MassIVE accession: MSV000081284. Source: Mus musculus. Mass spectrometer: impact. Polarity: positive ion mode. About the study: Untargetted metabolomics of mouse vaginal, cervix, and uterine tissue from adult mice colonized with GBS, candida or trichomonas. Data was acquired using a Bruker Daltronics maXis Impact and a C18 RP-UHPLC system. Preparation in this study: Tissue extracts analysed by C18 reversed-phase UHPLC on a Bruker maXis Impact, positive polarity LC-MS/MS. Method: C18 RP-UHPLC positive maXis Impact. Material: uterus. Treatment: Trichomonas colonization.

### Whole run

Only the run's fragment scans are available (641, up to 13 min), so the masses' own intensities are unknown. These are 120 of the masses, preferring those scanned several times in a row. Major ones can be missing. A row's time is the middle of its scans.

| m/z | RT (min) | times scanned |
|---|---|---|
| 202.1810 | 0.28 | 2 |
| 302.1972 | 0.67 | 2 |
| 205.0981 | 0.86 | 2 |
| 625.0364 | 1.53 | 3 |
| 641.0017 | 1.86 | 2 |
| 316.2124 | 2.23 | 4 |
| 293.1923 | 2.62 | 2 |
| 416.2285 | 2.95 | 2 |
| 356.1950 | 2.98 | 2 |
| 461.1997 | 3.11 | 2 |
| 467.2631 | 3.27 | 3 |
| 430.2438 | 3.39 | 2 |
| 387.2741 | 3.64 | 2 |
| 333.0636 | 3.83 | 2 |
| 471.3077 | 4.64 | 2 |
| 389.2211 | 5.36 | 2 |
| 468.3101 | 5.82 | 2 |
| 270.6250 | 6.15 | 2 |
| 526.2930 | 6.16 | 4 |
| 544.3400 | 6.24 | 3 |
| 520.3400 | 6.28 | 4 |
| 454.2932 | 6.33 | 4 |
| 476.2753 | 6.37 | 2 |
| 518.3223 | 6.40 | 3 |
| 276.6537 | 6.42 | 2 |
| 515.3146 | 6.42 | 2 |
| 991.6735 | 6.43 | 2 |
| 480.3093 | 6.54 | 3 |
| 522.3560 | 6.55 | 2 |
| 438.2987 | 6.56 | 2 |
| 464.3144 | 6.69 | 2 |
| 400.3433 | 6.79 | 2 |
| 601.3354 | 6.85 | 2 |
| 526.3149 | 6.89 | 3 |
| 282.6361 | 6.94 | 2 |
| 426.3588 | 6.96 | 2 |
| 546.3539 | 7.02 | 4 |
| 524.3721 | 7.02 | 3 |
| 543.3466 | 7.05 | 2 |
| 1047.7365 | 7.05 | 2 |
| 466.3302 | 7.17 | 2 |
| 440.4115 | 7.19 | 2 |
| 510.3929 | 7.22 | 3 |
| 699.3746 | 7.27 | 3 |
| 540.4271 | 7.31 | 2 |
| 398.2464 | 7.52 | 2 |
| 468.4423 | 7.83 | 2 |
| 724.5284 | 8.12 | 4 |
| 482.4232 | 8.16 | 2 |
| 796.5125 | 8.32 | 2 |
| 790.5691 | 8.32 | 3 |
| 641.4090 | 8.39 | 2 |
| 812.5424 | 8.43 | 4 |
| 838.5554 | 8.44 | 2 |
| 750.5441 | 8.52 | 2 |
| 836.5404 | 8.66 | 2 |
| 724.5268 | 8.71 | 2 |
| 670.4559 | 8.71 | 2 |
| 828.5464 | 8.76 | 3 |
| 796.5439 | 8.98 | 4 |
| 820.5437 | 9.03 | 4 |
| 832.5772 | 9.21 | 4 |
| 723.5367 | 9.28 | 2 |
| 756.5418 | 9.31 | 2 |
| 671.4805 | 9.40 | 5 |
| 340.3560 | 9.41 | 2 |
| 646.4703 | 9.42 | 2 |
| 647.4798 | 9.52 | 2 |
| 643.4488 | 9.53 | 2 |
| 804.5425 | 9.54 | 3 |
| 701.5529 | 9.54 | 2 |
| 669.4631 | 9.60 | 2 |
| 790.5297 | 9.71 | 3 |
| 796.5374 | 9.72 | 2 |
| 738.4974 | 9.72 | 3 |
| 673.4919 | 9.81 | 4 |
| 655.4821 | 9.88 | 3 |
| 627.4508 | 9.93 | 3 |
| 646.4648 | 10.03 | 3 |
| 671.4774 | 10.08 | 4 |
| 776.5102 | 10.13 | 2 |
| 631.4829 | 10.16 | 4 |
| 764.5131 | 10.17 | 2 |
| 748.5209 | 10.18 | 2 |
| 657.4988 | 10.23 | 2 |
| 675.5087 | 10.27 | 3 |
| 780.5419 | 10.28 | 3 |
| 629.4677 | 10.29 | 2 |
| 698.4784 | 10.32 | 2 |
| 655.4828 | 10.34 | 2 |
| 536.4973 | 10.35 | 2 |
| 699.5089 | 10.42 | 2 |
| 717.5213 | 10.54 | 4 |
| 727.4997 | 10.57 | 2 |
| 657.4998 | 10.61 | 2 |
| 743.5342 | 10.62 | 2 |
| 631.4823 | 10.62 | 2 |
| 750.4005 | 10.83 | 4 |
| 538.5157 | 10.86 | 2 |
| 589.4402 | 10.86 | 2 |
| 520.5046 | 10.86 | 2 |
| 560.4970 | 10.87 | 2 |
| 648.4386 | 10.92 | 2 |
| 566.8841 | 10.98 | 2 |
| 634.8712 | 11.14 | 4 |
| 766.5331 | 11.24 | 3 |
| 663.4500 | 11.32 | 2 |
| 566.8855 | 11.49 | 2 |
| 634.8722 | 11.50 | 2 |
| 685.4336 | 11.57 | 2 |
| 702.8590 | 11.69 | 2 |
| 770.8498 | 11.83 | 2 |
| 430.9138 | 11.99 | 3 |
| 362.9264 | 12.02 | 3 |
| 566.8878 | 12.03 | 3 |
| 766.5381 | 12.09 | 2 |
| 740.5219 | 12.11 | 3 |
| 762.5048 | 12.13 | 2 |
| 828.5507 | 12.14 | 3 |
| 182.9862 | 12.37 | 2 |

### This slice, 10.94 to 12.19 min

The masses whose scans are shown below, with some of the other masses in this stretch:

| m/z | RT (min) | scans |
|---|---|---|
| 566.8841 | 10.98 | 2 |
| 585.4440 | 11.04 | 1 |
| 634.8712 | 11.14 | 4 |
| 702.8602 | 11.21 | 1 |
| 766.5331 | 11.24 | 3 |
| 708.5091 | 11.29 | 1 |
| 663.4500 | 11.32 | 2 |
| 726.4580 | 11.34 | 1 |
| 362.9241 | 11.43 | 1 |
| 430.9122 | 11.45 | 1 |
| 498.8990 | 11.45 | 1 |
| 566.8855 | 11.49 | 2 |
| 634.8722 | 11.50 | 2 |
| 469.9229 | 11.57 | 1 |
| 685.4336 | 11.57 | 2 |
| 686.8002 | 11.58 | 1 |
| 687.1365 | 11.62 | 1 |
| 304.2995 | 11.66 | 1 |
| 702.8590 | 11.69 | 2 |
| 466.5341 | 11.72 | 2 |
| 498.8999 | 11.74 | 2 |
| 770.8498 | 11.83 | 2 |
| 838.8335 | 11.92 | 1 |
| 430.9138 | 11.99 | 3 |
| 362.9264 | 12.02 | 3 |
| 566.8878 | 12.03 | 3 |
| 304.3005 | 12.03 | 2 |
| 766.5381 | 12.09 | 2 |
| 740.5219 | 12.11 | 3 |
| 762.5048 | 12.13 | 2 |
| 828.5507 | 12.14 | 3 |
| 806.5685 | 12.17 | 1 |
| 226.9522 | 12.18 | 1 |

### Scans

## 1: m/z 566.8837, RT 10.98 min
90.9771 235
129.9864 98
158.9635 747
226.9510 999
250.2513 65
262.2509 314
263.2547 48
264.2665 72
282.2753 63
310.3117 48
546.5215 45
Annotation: Reads as inorganic or metal-containing ion. (p = 0.80)

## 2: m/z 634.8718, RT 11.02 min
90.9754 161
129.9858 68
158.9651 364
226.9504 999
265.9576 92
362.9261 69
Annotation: Reads as salt cluster ion. (p = 0.80)

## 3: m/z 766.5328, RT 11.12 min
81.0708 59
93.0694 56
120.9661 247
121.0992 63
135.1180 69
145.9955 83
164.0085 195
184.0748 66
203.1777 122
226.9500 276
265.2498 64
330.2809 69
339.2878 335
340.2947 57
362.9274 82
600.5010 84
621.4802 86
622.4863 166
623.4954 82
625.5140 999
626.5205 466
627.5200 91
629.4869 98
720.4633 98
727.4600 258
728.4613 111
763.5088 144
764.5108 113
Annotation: Precursor loses C2H8NO4P to 625.5140. Low-mass fragments fit 135.1180 C10H15+, 81.0708 C6H9+.

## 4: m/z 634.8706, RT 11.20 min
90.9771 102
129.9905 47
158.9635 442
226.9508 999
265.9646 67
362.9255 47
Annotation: Reads as inorganic or metal-containing ion. (p = 0.80)

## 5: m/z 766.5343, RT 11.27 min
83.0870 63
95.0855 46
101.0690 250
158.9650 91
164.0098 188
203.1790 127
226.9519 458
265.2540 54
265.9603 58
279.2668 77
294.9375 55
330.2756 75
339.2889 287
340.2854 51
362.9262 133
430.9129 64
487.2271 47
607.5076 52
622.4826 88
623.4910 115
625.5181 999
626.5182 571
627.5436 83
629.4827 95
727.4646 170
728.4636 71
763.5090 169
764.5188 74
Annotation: The ion is C43H77NO8P+.

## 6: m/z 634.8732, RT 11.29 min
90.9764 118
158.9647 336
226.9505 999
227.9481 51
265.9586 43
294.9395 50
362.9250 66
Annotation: Reads as salt cluster ion. (p = 0.80)

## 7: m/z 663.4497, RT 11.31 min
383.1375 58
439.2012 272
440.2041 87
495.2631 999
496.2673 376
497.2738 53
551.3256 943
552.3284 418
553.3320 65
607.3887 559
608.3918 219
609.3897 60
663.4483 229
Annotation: Precursor loses C4H8 to 607.3887. Formula candidates: C38H63O9+, score 0.12.

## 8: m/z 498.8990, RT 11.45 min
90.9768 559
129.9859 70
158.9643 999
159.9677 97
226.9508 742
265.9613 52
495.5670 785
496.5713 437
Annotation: Reads as salt cluster ion. (p = 0.80)

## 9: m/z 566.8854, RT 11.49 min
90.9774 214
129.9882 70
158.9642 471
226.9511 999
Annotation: Reads as salt cluster ion. (p = 0.80)

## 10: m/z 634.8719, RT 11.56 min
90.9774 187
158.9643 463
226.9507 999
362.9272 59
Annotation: Reads as salt cluster ion. (p = 0.80)

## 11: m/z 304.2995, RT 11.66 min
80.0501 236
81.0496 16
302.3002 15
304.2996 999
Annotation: The ion is C21H38N+. (p = 0.99). Class: Pyridines and derivatives.
Peak formulas, by exact mass: 80.0501 C5H6N+ | 304.2996 C21H38N+ precursor

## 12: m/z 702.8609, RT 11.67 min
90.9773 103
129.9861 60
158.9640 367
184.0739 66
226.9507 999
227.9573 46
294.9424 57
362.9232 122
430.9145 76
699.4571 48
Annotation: Reads as salt cluster ion. A better scan would help confirm this. (p = 0.80)

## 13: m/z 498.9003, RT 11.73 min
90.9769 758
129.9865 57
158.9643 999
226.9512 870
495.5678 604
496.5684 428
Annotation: Reads as salt cluster ion. (p = 0.80)

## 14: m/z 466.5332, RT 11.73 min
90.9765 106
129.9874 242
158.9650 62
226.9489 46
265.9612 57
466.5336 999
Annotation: Reads as inorganic or metal-containing ion. (p = 0.80)

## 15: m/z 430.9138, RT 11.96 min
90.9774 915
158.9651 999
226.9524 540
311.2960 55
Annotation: Reads as salt cluster ion. (p = 0.84)

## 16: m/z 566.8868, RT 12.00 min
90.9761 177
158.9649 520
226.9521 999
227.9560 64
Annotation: Reads as salt cluster ion. (p = 0.80)

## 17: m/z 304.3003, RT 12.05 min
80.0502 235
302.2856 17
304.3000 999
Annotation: Cetylpyridinium, CCCCCCCCCCCCCCCC[n+]1ccccc1 or a close isomer (C21H38N, [M]+). (p = 0.91). Class: Pyridines and derivatives.
Peak formulas, by exact mass: 80.0502 C5H6N+ | 304.3000 C21H38N+ precursor

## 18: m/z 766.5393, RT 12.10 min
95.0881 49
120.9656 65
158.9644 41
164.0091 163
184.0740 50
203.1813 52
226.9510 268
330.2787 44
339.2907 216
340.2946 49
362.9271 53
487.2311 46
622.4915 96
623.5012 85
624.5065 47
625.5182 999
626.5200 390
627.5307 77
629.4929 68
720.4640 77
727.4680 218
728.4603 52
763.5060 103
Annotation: [M+H]+ of PE 38:5, C43H76NO8P (rule-based lipid annotation).
Peak formulas, by exact mass: 203.1813 C15H23+ | 339.2907 C21H39O3+ | 623.5012 C34H72O7P+ | 629.4929 C36H70O6P+

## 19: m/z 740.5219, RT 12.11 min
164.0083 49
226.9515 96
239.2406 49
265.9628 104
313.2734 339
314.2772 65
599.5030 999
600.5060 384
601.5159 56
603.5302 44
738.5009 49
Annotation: [M+H]+ of PE 36:4, C41H74NO8P (rule-based lipid annotation).

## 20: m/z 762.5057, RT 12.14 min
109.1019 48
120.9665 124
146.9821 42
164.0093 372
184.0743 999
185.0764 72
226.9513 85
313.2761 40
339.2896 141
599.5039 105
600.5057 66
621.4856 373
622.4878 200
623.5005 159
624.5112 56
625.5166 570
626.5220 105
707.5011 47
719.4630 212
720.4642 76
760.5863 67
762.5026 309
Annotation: Elutes with scan 19, and together they fit one molecule, C41H74NO8P, as [M+H]+ there and [M+Na]+ here. So this ion is probably C41H74NNaO8P+.
Peak formulas, by exact mass: 109.1019 C8H13+ | 146.9821 C2H5NaO4P+ | 164.0093 C2H8NNaO4P+ | 313.2761 C19H37O3+ | 621.4856 C39H66NaO4+ | 625.5166 C39H70NaO4+ | 719.4630 C39H69NaO8P+ (C2H5N lost) | 762.5026 C41H74NNaO8P+ precursor

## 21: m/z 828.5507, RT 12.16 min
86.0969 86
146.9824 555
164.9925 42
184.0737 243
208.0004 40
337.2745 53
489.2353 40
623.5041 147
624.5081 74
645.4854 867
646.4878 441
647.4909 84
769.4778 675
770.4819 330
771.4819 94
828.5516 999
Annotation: The ion is C46H80NNaO8P+. (p = 0.98). Class: Glycerophospholipids.
Peak formulas, by exact mass: 86.0969 C5H12N+ | 146.9824 C2H5NaO4P+ | 164.9925 C2H7NaO5P+ | 337.2745 C21H37O3+ | 769.4778 C43H71NaO8P+ (C3H9N lost) | 828.5516 C46H80NNaO8P+ precursor

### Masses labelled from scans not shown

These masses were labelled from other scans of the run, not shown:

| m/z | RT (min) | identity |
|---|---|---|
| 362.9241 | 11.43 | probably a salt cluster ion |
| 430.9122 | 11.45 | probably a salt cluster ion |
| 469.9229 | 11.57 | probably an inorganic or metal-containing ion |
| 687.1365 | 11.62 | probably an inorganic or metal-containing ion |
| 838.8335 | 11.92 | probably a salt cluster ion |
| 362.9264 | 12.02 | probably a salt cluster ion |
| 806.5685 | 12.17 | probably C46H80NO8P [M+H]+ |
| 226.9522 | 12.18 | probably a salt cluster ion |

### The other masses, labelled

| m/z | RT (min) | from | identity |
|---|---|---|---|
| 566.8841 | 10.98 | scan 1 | probably an inorganic or metal-containing ion |
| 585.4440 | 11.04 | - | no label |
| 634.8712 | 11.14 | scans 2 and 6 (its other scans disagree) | probably a salt cluster ion |
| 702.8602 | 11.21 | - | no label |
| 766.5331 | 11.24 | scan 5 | probably C43H77NO8P+ |
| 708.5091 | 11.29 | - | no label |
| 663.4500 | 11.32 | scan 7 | no label |
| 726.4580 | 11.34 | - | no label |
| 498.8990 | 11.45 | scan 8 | probably a salt cluster ion |
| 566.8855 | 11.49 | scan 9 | probably a salt cluster ion |
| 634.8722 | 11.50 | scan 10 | probably a salt cluster ion |
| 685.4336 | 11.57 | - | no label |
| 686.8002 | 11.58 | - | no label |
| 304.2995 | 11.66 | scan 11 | C21H38N+ |
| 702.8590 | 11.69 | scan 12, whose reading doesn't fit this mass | no label |
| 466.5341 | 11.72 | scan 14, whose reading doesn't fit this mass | no label |
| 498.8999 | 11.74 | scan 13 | probably a salt cluster ion |
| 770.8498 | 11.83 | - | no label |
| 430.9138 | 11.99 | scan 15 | probably a salt cluster ion |
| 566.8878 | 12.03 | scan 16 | probably a salt cluster ion |
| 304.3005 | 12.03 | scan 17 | Cetylpyridinium or an isomer, C21H38N [M]+, usually a lab contaminant |
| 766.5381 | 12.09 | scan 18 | PE 38:5, C43H76NO8P [M+H]+ |
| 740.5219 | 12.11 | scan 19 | PE 36:4, C41H74NO8P [M+H]+ |
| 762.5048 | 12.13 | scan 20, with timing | probably [M+Na]+ of the molecule that gives 740.5219 (PE 36:4) |
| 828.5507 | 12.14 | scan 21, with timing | probably [M+Na]+ of the molecule that gives 806.5685 (C46H80NO8P) |

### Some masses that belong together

- At 12.11 min, 2 masses probably come from one molecule, PE 36:4 (C41H74NO8P): 740.5219 [M+H]+ and 762.5048 [M+Na]+.
- At 12.17 min, 2 masses probably come from one molecule, C46H80NO8P: 806.5685 [M+H]+ and 828.5507 [M+Na]+.